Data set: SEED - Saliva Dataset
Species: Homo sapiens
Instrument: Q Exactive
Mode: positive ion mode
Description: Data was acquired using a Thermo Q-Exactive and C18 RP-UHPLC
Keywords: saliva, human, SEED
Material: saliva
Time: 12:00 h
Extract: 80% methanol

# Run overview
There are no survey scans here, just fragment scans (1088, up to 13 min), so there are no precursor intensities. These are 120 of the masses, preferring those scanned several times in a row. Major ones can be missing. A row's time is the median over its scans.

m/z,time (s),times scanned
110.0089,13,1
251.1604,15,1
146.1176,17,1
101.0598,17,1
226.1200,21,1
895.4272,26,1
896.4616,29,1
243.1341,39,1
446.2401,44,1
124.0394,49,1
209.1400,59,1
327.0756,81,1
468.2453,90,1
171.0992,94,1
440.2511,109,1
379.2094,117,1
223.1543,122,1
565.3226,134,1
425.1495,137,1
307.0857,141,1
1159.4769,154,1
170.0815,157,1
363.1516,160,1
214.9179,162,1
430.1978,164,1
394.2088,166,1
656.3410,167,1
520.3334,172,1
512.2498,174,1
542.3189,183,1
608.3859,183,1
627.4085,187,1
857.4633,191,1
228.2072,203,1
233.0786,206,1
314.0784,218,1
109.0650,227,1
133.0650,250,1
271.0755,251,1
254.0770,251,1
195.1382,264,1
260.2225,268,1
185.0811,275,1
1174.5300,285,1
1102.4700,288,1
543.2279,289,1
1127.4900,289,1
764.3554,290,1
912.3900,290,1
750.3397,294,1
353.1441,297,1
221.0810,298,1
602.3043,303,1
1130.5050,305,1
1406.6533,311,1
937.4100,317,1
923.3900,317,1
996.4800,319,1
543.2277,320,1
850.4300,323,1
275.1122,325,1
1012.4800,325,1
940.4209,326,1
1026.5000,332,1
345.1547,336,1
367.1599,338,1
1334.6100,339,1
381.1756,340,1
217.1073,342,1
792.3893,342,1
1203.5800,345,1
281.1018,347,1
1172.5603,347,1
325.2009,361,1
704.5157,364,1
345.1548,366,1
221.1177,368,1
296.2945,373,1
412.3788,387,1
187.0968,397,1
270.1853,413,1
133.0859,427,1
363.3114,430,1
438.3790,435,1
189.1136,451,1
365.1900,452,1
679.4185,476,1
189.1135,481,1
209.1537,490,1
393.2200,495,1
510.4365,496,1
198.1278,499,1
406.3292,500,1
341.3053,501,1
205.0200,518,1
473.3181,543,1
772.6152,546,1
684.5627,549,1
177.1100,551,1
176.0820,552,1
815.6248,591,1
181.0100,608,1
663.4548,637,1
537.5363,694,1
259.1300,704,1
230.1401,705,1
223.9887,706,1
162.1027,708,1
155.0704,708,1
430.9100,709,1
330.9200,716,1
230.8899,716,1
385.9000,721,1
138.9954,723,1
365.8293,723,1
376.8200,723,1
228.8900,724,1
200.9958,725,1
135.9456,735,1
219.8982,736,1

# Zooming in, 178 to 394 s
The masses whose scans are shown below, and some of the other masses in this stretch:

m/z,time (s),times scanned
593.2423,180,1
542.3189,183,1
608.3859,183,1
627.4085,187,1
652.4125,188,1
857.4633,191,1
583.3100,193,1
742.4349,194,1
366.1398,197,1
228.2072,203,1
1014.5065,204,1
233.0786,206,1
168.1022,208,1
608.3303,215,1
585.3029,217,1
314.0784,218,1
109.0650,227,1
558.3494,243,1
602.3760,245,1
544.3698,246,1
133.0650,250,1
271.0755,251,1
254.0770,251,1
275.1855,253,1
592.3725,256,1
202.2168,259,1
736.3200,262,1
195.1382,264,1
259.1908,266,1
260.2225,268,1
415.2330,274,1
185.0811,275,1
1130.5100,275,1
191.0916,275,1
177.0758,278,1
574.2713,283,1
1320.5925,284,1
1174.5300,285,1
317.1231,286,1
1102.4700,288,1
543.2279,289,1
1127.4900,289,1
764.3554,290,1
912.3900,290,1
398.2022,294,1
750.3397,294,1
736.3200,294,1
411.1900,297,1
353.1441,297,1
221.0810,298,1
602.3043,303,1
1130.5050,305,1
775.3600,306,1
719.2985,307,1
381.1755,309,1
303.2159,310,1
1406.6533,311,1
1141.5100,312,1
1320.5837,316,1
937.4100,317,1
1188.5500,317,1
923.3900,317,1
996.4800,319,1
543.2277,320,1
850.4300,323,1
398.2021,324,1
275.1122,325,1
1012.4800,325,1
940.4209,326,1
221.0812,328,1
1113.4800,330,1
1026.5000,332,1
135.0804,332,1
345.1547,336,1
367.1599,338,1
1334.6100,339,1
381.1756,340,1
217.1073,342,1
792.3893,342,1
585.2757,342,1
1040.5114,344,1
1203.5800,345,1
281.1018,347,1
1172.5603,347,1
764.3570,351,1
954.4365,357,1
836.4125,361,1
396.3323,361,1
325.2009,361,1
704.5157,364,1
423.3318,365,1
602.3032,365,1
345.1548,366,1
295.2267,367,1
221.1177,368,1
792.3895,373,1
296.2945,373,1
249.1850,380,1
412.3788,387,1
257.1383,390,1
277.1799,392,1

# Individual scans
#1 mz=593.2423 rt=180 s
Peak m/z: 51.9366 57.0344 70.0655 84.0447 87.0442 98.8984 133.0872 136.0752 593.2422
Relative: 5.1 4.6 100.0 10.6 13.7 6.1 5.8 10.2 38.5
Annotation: By mass alone: 87.0442 C4H7O2+, 84.0447 C4H6NO+, 70.0655 C4H8N+. Commonly read as 70.0655 (proline immonium), though other structures fit. Ranked ion formulas (unconfirmed): C21H41N2O17+ 0.10. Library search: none.

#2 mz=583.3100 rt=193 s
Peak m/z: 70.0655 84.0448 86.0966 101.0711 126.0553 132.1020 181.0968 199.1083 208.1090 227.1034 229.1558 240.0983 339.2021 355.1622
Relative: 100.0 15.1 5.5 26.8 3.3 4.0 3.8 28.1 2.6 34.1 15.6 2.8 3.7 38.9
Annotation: Likely formula C26H42N6O9 ([M+H]+, ion C26H43N6O9+).
Assigned peaks: 70.0655 = C4H8N+; 84.0448 = C4H6NO+; 86.0966 = C5H12N+; 101.0711 = C4H9N2O+; 132.1020 = C6H14NO2+; 199.1083 = C9H15N2O3+; 229.1558 = C11H21N2O3+; 355.1622 = C15H23N4O6+

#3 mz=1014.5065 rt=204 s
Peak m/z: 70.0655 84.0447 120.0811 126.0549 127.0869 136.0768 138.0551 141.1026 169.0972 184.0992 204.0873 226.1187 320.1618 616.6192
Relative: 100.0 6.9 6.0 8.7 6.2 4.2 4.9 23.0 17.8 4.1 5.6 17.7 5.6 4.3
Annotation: By mass alone: 169.0972 C8H13N2O2+, 141.1026 C7H13N2O+, 127.0869 C6H11N2O+, 126.0549 C6H8NO2+, 120.0811 C8H10N+, 84.0447 C4H6NO+, 70.0655 C4H8N+. Commonly read as 70.0655 (proline immonium), though other structures fit. No confident formula. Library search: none.

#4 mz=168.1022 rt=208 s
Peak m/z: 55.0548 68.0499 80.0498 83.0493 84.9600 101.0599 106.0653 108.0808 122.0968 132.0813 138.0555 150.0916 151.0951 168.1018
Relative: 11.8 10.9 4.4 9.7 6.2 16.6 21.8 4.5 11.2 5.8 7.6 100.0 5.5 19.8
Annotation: Likely formula C9H13NO2 ([M+H]+, ion C9H14NO2+).
Assigned peaks: 55.0548 = C4H7+; 68.0499 = C4H6N+; 80.0498 = C5H6N+ (loss of C4H8O2); 83.0493 = C5H7O+ (loss of C4H7NO); 101.0599 = C5H9O2+ (loss of C4H5N); 106.0653 = C7H8N+ (loss of C2H6O2); 108.0808 = C7H10N+ (loss of C2H4O2); 122.0968 = C8H12N+ (loss of CH2O2); 132.0813 = C9H10N+ (loss of 2 H2O); 138.0555 = C7H8NO2+ (loss of C2H6); 150.0916 = C9H12NO+ (loss of H2O); 168.1018 = C9H14NO2+ (precursor)
Possible structures for C9H13NO2 [M+H]+ (probability): 5-pyrrol-1-ylpentanoic acid, O=C(O)CCCCn1cccc1, p=0.45; 3-methyl-4-(1H-pyrrol-2-yl)butanoic acid, CC(CC(=O)O)Cc1ccc[nH]1, p=0.07; 3-methyl-4-(1H-pyrrol-3-yl)butanoic acid, CC(CC(=O)O)Cc1cc[nH]c1, p=0.05; 3-methyl-4-pyrrol-1-ylbutanoic acid, CC(CC(=O)O)Cn1cccc1, p=0.04; something else, p=0.39

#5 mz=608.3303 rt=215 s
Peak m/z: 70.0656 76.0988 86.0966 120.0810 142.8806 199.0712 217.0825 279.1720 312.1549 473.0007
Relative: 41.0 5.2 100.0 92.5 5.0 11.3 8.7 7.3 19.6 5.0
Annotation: Likely formula C29H45N5O9 ([M+H]+, ion C29H46N5O9+).
Assigned peaks: 70.0656 = C4H8N+; 86.0966 = C5H12N+; 120.0810 = C8H10N+; 199.0712 = C8H11N2O4+; 217.0825 = C8H13N2O5+; 312.1549 = C14H22N3O5+

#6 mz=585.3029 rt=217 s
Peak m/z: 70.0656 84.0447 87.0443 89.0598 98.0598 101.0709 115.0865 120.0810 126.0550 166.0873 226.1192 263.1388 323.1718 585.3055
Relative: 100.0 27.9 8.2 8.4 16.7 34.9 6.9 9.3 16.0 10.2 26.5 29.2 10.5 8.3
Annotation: Likely formula C29H40N6O7 ([M+H]+, ion C29H41N6O7+).
Assigned peaks: 70.0656 = C4H8N+; 84.0447 = C4H6NO+; 87.0443 = C4H7O2+; 98.0598 = C5H8NO+; 101.0709 = C4H9N2O+; 115.0865 = C5H11N2O+; 120.0810 = C8H10N+; 126.0550 = C6H8NO2+; 166.0873 = C9H12NO2+; 226.1192 = C10H16N3O3+; 263.1388 = C14H19N2O3+; 323.1718 = C15H23N4O4+; 585.3055 = C29H41N6O7+ (precursor)
Possible structures for C29H40N6O7 [M+H]+ (probability): NC(=O)CCC(NC(=O)C1CCCN1C(=O)C1CCCN1)C(=O)N1CCCC1C(=O)NC(Cc1ccccc1)C(=O)O (in silico), p=0.22; something else, p=0.78

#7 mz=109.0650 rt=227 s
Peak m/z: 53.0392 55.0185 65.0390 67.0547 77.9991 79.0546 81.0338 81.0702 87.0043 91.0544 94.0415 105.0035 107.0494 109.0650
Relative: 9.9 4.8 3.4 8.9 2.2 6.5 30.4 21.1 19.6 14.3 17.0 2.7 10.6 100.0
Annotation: Likely formula C7H8O ([M+H]+, ion C7H9O+).
Assigned peaks: 53.0392 = C4H5+ (loss of C3H4O); 55.0185 = C3H3O+ (loss of C4H6); 65.0390 = C5H5+ (loss of C2H4O); 67.0547 = C5H7+ (loss of C2H2O); 79.0546 = C6H7+ (loss of CH2O); 81.0338 = C5H5O+ (loss of C2H4); 81.0702 = C6H9+ (loss of CO); 91.0544 = C7H7+ (loss of H2O); 94.0415 = C6H6O+•; 109.0650 = C7H9O+ (precursor)
Possible structures for C7H8O [M+H]+ (probability): 2-Allylfuran, C=CCc1ccco1, p=0.06; 3-prop-2-enylfuran, C=CCc1ccoc1, p=0.04; something else, p=0.90

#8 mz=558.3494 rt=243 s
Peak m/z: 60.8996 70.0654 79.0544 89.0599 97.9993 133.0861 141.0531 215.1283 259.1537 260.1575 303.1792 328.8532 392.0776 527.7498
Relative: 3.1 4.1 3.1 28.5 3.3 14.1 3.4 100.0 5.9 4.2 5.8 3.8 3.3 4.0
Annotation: Likely formula C25H48O12 ([M+NH4]+, ion C25H52NO12+).
Assigned peaks: 89.0599 = C4H9O2+; 133.0861 = C6H13O3+; 215.1283 = C11H19O4+; 259.1537 = C13H23O5+
Possible structures for C25H48O12 [M+NH4]+ (probability): O=C(O)CCCCCCCC(=O)OCCOCCOCCOCCOCCOCCOCCOCCO (in silico), p=0.13; O=C(CCCCCCCC(=O)OCCOCCOCCOCCO)OCCOCCOCCOCCO (in silico), p=0.09; something else, p=0.78

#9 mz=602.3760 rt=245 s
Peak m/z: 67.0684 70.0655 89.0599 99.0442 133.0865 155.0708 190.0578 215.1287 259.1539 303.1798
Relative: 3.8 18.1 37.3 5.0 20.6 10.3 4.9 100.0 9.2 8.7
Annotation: Likely formula C27H52O13 ([M+NH4]+, ion C27H56NO13+).
Assigned peaks: 89.0599 = C4H9O2+; 99.0442 = C5H7O2+; 133.0865 = C6H13O3+; 155.0708 = C8H11O3+; 215.1287 = C11H19O4+; 259.1539 = C13H23O5+; 303.1798 = C15H27O6+
Possible structures for C27H52O13 [M+NH4]+ (probability): O=C(O)CCCCCCCC(=O)OCCOCCOCCOCCOCCOCCOCCOCCOCCO (in silico), p=0.15; O=C(CCCCCCCC(=O)OCCOCCOCCOCCOCCO)OCCOCCOCCOCCO (in silico), p=0.07; something else, p=0.78

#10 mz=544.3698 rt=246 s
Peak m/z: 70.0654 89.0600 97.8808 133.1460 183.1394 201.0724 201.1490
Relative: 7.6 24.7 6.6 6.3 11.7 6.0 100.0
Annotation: Likely formula C25H50O11 ([M+NH4]+, ion C25H54NO11+).
Assigned peaks: 89.0600 = C4H9O2+; 201.1490 = C11H21O3+
Possible structures for C25H50O11 [M+NH4]+ (probability): O=C(CCCCCCCCO)OCCOCCOCCOCCOCCOCCOCCOCCO (in silico), p=0.19; something else, p=0.81

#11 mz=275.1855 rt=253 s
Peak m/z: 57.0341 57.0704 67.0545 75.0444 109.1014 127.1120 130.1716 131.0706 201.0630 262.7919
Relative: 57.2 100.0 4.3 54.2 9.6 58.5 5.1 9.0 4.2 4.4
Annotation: Composition C14H27O5+; not identified further. Likely class: Glycerolipids.
Assigned peaks: 57.0341 = C3H5O+; 57.0704 = C4H9+; 67.0545 = C5H7+; 75.0444 = C3H7O2+; 109.1014 = C8H13+; 127.1120 = C8H15O+; 131.0706 = C6H11O3+

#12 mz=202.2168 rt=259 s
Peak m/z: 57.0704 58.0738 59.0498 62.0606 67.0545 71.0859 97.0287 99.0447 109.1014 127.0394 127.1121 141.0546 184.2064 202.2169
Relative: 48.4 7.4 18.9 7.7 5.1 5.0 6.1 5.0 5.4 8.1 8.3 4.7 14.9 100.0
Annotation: Composition C12H28NO+; not identified further.
Assigned peaks: 57.0704 = C4H9+; 59.0498 = C3H7O+; 62.0606 = C2H8NO+; 67.0545 = C5H7+; 71.0859 = C5H11+; 109.1014 = C8H13+; 184.2064 = C12H26N+ (loss of H2O); 202.2169 = C12H28NO+ (precursor)

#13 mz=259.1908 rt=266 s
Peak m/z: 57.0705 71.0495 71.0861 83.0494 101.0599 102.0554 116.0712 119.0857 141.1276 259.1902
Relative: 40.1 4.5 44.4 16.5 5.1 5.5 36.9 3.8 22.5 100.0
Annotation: Composition C14H27O4+; not identified further.
Assigned peaks: 57.0705 = C4H9+; 71.0495 = C4H7O+; 71.0861 = C5H11+; 83.0494 = C5H7O+; 101.0599 = C5H9O2+; 119.0857 = C9H11+; 141.1276 = C9H17O+; 259.1902 = C14H27O4+ (precursor)

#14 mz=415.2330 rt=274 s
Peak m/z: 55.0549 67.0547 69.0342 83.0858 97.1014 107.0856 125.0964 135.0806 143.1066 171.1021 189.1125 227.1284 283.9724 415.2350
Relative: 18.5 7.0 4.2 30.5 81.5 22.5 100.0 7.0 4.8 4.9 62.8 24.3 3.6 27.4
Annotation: Composition C21H35O8+; not identified further.
Assigned peaks: 55.0549 = C4H7+; 67.0547 = C5H7+; 69.0342 = C4H5O+; 83.0858 = C6H11+; 97.1014 = C7H13+; 107.0856 = C8H11+; 125.0964 = C8H13O+; 135.0806 = C9H11O+; 143.1066 = C8H15O2+; 171.1021 = C9H15O3+; 189.1125 = C9H17O4+; 227.1284 = C12H19O4+; 415.2350 = C21H35O8+ (precursor)

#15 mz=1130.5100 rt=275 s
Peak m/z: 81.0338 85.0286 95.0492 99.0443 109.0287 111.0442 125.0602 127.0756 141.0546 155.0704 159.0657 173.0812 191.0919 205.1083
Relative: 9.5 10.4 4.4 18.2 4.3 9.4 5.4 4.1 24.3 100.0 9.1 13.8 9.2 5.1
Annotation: Composition C46H84NO30+; not identified further. This ion alone may not settle the call.
Assigned peaks: 81.0338 = C5H5O+; 85.0286 = C4H5O2+; 95.0492 = C6H7O+; 99.0443 = C5H7O2+; 109.0287 = C6H5O2+; 111.0442 = C6H7O2+; 125.0602 = C7H9O2+; 127.0756 = C7H11O2+; 141.0546 = C7H9O3+; 155.0704 = C8H11O3+; 159.0657 = C7H11O4+; 173.0812 = C8H13O4+; 191.0919 = C8H15O5+

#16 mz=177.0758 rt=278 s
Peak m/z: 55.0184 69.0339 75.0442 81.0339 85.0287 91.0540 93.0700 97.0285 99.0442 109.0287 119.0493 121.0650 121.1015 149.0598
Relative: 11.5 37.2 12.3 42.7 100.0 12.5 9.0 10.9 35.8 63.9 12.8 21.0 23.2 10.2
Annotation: Composition C7H13O5+; not identified further.
Assigned peaks: 55.0184 = C3H3O+; 69.0339 = C4H5O+; 75.0442 = C3H7O2+; 81.0339 = C5H5O+; 85.0287 = C4H5O2+ (loss of C3H8O3); 97.0285 = C5H5O2+; 99.0442 = C5H7O2+ (loss of C2H6O3); 109.0287 = C6H5O2+
Possible structures (probability): 4-methoxy-6,8-dioxabicyclo[3.2.1]octane-2,3-diol, COC1C2OCC(O2)C(O)C1O as [M+H]+, p=0.20; 2-methoxy-6,8-dioxabicyclo[3.2.1]octane-3,4-diol, COC1C2COC(O2)C(O)C1O as [M+H]+, p=0.04; 3-methoxy-6,8-dioxabicyclo[3.2.1]octane-2,4-diol, COC1C(O)C2COC(O2)C1O as [M+H]+, p=0.04; 6-O-Methyl-galactopyranose, COCC1OC(O)C(O)C(O)C1O as [M+H-H2O]+, p=0.04; 5-methoxy-7-oxabicyclo[4.1.0]heptane-2,3,4-triol, COC1C(O)C(O)C(O)C2OC12 as [M+H]+, p=0.04; something else, p=0.64

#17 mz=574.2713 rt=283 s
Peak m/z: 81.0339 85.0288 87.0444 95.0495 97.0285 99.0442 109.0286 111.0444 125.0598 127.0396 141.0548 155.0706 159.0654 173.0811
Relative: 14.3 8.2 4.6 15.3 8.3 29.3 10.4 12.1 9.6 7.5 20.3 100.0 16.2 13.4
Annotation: Likely formula C23H40O15 ([M+NH4]+, ion C23H44NO15+).
Assigned peaks: 81.0339 = C5H5O+; 85.0288 = C4H5O2+; 87.0444 = C4H7O2+; 95.0495 = C6H7O+; 97.0285 = C5H5O2+; 99.0442 = C5H7O2+; 109.0286 = C6H5O2+; 111.0444 = C6H7O2+; 125.0598 = C7H9O2+; 127.0396 = C6H7O3+; 141.0548 = C7H9O3+; 155.0706 = C8H11O3+; 159.0654 = C7H11O4+; 173.0811 = C8H13O4+

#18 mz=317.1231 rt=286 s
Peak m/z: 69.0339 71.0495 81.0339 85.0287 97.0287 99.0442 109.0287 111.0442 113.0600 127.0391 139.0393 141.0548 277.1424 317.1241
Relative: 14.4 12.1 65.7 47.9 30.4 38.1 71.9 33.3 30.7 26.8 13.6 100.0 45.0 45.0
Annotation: Ion formula probably C14H21O8+.
Assigned peaks: 69.0339 = C4H5O+; 71.0495 = C4H7O+; 81.0339 = C5H5O+; 85.0287 = C4H5O2+; 97.0287 = C5H5O2+; 99.0442 = C5H7O2+; 109.0287 = C6H5O2+; 111.0442 = C6H7O2+; 113.0600 = C6H9O2+; 127.0391 = C6H7O3+; 139.0393 = C7H7O3+; 141.0548 = C7H9O3+; 317.1241 = C14H21O8+ (precursor)

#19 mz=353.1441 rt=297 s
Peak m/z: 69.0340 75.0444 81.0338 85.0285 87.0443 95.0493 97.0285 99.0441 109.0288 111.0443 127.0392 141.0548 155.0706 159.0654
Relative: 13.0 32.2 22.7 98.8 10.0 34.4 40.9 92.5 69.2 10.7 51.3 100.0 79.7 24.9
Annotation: Composition C14H25O10+; not identified further.
Assigned peaks: 69.0340 = C4H5O+; 75.0444 = C3H7O2+; 81.0338 = C5H5O+; 85.0285 = C4H5O2+; 87.0443 = C4H7O2+; 95.0493 = C6H7O+; 97.0285 = C5H5O2+; 99.0441 = C5H7O2+; 109.0288 = C6H5O2+; 111.0443 = C6H7O2+; 127.0392 = C6H7O3+; 141.0548 = C7H9O3+; 155.0706 = C8H11O3+; 159.0654 = C7H11O4+

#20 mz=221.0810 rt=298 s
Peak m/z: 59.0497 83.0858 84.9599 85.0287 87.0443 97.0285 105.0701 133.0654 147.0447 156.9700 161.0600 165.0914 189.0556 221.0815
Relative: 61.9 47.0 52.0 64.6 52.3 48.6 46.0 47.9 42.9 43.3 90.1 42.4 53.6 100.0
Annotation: Composition C12H13O4+; not identified further.
Assigned peaks: 59.0497 = C3H7O+; 85.0287 = C4H5O2+; 87.0443 = C4H7O2+; 97.0285 = C5H5O2+; 105.0701 = C8H9+; 133.0654 = C9H9O+ (loss of C3H4O3); 147.0447 = C9H7O2+ (loss of C3H6O2); 161.0600 = C10H9O2+ (loss of C2H4O2); 165.0914 = C10H13O2+ (loss of C2O2); 189.0556 = C11H9O3+ (loss of CH4O); 221.0815 = C12H13O4+ (precursor)

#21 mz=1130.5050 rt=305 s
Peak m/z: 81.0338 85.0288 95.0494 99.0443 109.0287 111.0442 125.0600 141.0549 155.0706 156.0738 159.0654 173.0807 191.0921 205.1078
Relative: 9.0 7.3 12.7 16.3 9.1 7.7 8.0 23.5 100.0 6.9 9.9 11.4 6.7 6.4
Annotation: Ion formula probably C46H84NO30+. This ion alone may not settle the call.
Assigned peaks: 81.0338 = C5H5O+; 85.0288 = C4H5O2+; 95.0494 = C6H7O+; 99.0443 = C5H7O2+; 109.0287 = C6H5O2+; 111.0442 = C6H7O2+; 125.0600 = C7H9O2+; 141.0549 = C7H9O3+; 155.0706 = C8H11O3+; 159.0654 = C7H11O4+; 173.0807 = C8H13O4+; 191.0921 = C8H15O5+; 205.1078 = C9H17O5+

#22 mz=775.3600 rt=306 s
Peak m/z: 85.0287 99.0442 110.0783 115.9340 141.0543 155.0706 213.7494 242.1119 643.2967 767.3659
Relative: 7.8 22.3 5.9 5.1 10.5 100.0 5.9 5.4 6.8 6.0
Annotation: By mass alone: 155.0706 C8H11O3+, 99.0442 C5H7O2+, 85.0287 C4H5O2+. No confident formula. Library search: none.

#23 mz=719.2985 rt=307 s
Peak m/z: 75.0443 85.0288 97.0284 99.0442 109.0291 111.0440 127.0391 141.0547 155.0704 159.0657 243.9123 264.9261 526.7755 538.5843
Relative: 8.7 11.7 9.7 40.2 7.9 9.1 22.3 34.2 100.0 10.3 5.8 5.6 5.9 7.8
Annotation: By mass alone: 155.0704 C8H11O3+, 141.0547 C7H9O3+, 127.0391 C6H7O3+, 111.0440 C6H7O2+, 109.0291 C6H5O2+, 99.0442 C5H7O2+, 97.0284 C5H5O2+, 85.0288 C4H5O2+, 75.0443 C3H7O2+. Ranked ion formulas (unconfirmed): C30H47N4O16+ 0.32. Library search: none.

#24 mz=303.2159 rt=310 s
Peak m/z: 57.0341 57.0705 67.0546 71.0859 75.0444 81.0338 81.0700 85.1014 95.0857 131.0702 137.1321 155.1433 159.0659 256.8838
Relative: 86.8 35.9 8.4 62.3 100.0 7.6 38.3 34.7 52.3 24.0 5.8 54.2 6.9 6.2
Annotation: Composition C16H31O5+; not identified further.
Assigned peaks: 57.0341 = C3H5O+; 57.0705 = C4H9+; 67.0546 = C5H7+; 71.0859 = C5H11+; 75.0444 = C3H7O2+; 81.0338 = C5H5O+; 81.0700 = C6H9+; 85.1014 = C6H13+; 95.0857 = C7H11+; 131.0702 = C6H11O3+; 137.1321 = C10H17+; 155.1433 = C10H19O+; 159.0659 = C7H11O4+
Possible structures for C16H32O6 [M+H-H2O]+ (probability): [3-(2,3-dihydroxypropoxy)-2-hydroxypropyl] decanoate, CCCCCCCCCC(=O)OCC(O)COCC(O)CO, p=0.13; something else, p=0.87

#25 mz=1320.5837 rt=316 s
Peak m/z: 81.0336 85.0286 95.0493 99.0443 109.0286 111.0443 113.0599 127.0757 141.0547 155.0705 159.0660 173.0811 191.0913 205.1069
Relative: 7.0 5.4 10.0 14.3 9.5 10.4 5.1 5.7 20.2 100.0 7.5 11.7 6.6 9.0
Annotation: By mass alone: 155.0705 C8H11O3+, 141.0547 C7H9O3+, 127.0757 C7H11O2+, 113.0599 C6H9O2+, 111.0443 C6H7O2+, 109.0286 C6H5O2+, 99.0443 C5H7O2+, 95.0493 C6H7O+, 85.0286 C4H5O2+, 81.0336 C5H5O+. No confident formula. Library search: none.

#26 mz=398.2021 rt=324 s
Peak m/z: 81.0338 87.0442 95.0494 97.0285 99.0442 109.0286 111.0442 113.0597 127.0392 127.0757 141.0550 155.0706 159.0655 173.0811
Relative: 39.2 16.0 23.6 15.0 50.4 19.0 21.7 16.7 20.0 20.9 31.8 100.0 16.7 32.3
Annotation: Likely formula C16H28O10 ([M+NH4]+, ion C16H32NO10+).
Assigned peaks: 81.0338 = C5H5O+; 87.0442 = C4H7O2+; 95.0494 = C6H7O+; 97.0285 = C5H5O2+; 99.0442 = C5H7O2+; 109.0286 = C6H5O2+; 111.0442 = C6H7O2+; 113.0597 = C6H9O2+; 127.0392 = C6H7O3+; 127.0757 = C7H11O2+; 141.0550 = C7H9O3+; 155.0706 = C8H11O3+; 159.0655 = C7H11O4+; 173.0811 = C8H13O4+

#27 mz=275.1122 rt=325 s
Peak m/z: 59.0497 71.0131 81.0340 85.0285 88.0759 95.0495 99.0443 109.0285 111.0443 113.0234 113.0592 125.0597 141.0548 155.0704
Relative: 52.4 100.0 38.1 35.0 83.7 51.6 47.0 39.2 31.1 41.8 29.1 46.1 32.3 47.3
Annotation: Ion formula probably C12H19O7+.
Assigned peaks: 59.0497 = C3H7O+; 71.0131 = C3H3O2+; 81.0340 = C5H5O+; 85.0285 = C4H5O2+; 95.0495 = C6H7O+; 99.0443 = C5H7O2+; 109.0285 = C6H5O2+; 111.0443 = C6H7O2+; 113.0234 = C5H5O3+; 113.0592 = C6H9O2+; 125.0597 = C7H9O2+; 141.0548 = C7H9O3+; 155.0704 = C8H11O3+

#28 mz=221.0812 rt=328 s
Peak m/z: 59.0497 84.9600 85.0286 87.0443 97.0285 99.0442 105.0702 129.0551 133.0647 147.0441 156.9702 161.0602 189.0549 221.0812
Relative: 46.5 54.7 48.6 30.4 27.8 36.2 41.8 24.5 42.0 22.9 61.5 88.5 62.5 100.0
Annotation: Composition C12H13O4+; not identified further.
Assigned peaks: 59.0497 = C3H7O+; 85.0286 = C4H5O2+; 87.0443 = C4H7O2+; 97.0285 = C5H5O2+; 99.0442 = C5H7O2+; 105.0702 = C8H9+; 129.0551 = C6H9O3+ (loss of C6H4O); 133.0647 = C9H9O+ (loss of C3H4O3); 147.0441 = C9H7O2+ (loss of C3H6O2); 161.0602 = C10H9O2+ (loss of C2H4O2); 189.0549 = C11H9O3+ (loss of CH4O); 221.0812 = C12H13O4+ (precursor)

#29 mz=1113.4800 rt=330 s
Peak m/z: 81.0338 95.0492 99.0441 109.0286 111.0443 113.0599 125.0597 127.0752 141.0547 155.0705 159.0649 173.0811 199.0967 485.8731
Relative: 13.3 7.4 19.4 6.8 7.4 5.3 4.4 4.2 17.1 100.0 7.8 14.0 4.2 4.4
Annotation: Composition C46H81O30+; not identified further. This ion alone may not settle the call.
Assigned peaks: 81.0338 = C5H5O+; 95.0492 = C6H7O+; 99.0441 = C5H7O2+; 109.0286 = C6H5O2+; 111.0443 = C6H7O2+; 113.0599 = C6H9O2+; 125.0597 = C7H9O2+; 127.0752 = C7H11O2+; 141.0547 = C7H9O3+; 155.0705 = C8H11O3+; 159.0649 = C7H11O4+; 173.0811 = C8H13O4+; 199.0967 = C10H15O4+

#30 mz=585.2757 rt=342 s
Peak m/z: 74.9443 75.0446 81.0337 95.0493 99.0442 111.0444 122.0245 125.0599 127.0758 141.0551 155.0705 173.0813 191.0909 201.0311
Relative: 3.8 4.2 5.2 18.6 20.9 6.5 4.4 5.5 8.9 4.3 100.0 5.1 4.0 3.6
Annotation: Ion formula probably C25H45O15+.
Assigned peaks: 75.0446 = C3H7O2+; 81.0337 = C5H5O+; 95.0493 = C6H7O+; 99.0442 = C5H7O2+; 111.0444 = C6H7O2+; 125.0599 = C7H9O2+; 127.0758 = C7H11O2+; 141.0551 = C7H9O3+; 155.0705 = C8H11O3+; 173.0813 = C8H13O4+; 191.0909 = C8H15O5+

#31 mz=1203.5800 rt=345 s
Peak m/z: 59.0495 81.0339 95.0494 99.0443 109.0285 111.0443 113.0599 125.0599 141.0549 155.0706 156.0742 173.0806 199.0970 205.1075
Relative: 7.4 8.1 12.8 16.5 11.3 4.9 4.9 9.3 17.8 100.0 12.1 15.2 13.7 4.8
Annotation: Ion formula probably C58H91O26+.
Assigned peaks: 59.0495 = C3H7O+; 81.0339 = C5H5O+; 95.0494 = C6H7O+; 99.0443 = C5H7O2+; 109.0285 = C6H5O2+; 111.0443 = C6H7O2+; 113.0599 = C6H9O2+; 125.0599 = C7H9O2+; 141.0549 = C7H9O3+; 155.0706 = C8H11O3+; 173.0806 = C8H13O4+; 199.0970 = C10H15O4+; 205.1075 = C9H17O5+
Possible structures for C58H90O26 [M+H]+ (probability): Soyasaponin Ae, CC(=O)OC1COC(OC2C(O)COC(OC3C(O)C(C)(C)CC4C5=CCC6C7(C)CCC(OC8OC(C(=O)O)C(O)C(O)C8OC8OC(CO)C(O)C(O)C8O)C(C)(CO)C7CCC6(C)C5(C)CCC43C)C2O)C(OC(C)=O)C1OC(C)=O, p=0.14; COCC1OC(OC2C(COC)OC(OC3C(COC)OC(OC4C(COCc5ccccc5)OC(C)C(OC)C4OC)C(OC)C3OC)C(OC)C2OC)C(OC)C(OC)C1OC1OC(COC(=O)c2ccccc2)C(O)C(OC)C1OC, p=0.04; something else, p=0.82

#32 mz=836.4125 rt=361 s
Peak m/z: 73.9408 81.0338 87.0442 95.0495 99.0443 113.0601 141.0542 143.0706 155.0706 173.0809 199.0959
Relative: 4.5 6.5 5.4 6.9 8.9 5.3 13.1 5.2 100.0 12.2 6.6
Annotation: By mass alone: 155.0706 C8H11O3+, 143.0706 C7H11O3+, 113.0601 C6H9O2+, 99.0443 C5H7O2+, 95.0495 C6H7O+, 87.0442 C4H7O2+, 81.0338 C5H5O+. No confident formula. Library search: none.

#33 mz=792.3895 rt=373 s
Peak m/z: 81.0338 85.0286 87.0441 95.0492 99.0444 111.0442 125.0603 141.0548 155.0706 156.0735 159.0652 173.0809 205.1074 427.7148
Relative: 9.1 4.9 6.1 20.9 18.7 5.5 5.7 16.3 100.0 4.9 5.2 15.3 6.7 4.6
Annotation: By mass alone: 155.0706 C8H11O3+, 141.0548 C7H9O3+, 125.0603 C7H9O2+, 111.0442 C6H7O2+, 99.0444 C5H7O2+, 95.0492 C6H7O+, 87.0441 C4H7O2+, 81.0338 C5H5O+. No confident formula. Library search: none.

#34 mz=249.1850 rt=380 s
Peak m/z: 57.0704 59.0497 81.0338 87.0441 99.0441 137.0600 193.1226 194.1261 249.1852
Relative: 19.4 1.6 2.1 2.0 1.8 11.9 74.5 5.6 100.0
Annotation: Composition C16H25O2+; not identified further.
Assigned peaks: 57.0704 = C4H9+; 137.0600 = C8H9O2+; 193.1226 = C12H17O2+ (loss of C4H8); 249.1852 = C16H25O2+ (precursor)

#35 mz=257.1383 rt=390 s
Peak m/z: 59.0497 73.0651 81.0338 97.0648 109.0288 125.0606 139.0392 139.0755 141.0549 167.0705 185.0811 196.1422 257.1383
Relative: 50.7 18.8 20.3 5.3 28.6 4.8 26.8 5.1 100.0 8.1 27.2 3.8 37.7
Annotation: Formula C13H20O5 ([M+H]+), rings plus double bonds: 4. No structure assigned.
Assigned peaks: 59.0497 = C3H7O+; 73.0651 = C4H9O+; 81.0338 = C5H5O+; 97.0648 = C6H9O+; 109.0288 = C6H5O2+; 125.0606 = C7H9O2+; 139.0392 = C7H7O3+; 139.0755 = C8H11O2+; 141.0549 = C7H9O3+; 167.0705 = C9H11O3+ (loss of C4H10O2); 185.0811 = C9H13O4+ (loss of C4H8O); 257.1383 = C13H21O5+ (precursor)

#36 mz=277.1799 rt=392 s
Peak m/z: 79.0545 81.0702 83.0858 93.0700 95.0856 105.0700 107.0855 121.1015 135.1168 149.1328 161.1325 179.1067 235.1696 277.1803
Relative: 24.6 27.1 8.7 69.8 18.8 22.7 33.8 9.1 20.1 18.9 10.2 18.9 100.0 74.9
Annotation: Composition C17H25O3+; not identified further.
Assigned peaks: 79.0545 = C6H7+; 81.0702 = C6H9+; 83.0858 = C6H11+; 93.0700 = C7H9+; 95.0856 = C7H11+; 105.0700 = C8H9+; 107.0855 = C8H11+; 121.1015 = C9H13+; 135.1168 = C10H15+; 149.1328 = C11H17+; 161.1325 = C12H17+; 179.1067 = C11H15O2+ (loss of C6H10O); 235.1696 = C15H23O2+ (loss of C2H2O); 277.1803 = C17H25O3+ (precursor)

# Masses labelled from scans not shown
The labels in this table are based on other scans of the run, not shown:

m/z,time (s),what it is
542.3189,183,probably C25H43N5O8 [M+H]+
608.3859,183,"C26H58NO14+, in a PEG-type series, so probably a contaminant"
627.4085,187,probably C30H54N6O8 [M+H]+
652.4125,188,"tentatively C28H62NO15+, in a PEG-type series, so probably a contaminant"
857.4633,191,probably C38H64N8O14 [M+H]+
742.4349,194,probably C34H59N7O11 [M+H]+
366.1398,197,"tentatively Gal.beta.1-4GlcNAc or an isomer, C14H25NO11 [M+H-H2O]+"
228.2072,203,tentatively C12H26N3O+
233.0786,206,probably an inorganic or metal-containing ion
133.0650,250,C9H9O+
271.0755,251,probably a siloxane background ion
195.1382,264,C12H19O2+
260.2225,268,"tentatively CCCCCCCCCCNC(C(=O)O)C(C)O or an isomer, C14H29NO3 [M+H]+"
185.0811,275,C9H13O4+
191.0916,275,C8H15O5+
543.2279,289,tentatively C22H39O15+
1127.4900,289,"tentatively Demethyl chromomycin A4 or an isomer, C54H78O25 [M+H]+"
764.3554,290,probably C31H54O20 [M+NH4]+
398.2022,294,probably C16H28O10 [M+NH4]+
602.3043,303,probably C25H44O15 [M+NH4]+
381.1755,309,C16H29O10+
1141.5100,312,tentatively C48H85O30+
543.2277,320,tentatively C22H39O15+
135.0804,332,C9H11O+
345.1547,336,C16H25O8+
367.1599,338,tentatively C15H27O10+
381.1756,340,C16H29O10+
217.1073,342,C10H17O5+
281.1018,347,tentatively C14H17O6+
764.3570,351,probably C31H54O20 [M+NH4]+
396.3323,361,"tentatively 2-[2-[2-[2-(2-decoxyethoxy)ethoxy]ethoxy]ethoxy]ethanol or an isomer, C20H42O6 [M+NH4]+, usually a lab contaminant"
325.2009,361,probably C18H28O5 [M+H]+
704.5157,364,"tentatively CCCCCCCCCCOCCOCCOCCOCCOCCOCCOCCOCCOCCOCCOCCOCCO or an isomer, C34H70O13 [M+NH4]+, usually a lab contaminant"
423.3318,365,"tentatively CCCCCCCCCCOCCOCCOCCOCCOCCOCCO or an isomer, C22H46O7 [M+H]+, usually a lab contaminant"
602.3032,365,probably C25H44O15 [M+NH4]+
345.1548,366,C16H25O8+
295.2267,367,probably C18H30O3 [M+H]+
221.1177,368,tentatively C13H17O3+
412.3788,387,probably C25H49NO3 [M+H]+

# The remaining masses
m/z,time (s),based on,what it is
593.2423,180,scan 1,unknown
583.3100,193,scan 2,probably C26H42N6O9 [M+H]+
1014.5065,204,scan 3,unknown
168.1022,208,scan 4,probably C9H13NO2 [M+H]+
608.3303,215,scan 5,probably C29H45N5O9 [M+H]+
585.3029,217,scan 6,probably C29H40N6O7 [M+H]+
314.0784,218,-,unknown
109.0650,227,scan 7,probably C7H8O [M+H]+
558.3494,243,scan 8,probably C25H48O12 [M+NH4]+
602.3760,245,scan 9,probably C27H52O13 [M+NH4]+
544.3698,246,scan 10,probably C25H50O11 [M+NH4]+
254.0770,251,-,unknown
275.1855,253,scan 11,C14H27O5+
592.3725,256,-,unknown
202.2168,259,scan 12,C12H28NO+
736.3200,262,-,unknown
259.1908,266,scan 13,C14H27O4+
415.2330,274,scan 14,C21H35O8+
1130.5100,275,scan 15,probably C46H84NO30+
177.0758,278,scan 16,C7H13O5+
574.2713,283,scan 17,probably C23H40O15 [M+NH4]+
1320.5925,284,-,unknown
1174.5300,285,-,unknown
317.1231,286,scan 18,tentatively C14H21O8+
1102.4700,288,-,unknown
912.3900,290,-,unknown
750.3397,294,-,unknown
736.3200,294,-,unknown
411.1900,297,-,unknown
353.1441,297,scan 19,C14H25O10+
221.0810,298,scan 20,C12H13O4+
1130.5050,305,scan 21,tentatively C46H84NO30+
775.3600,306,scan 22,unknown
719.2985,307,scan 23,unknown
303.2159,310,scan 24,C16H31O5+
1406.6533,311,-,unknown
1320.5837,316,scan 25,unknown
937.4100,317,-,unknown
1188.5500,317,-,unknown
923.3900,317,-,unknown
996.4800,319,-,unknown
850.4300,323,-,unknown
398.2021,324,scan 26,probably C16H28O10 [M+NH4]+
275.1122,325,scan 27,tentatively C12H19O7+
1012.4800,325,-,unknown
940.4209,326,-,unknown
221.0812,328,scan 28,C12H13O4+
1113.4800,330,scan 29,probably C46H81O30+
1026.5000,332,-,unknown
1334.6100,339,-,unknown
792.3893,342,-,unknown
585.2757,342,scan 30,tentatively C25H45O15+
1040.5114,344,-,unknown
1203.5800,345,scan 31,tentatively C58H91O26+
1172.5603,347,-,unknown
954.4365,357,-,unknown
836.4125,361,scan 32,unknown
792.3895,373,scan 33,unknown
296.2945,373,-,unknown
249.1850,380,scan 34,C16H25O2+
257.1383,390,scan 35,probably C13H20O5 [M+H]+
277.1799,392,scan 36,C17H25O3+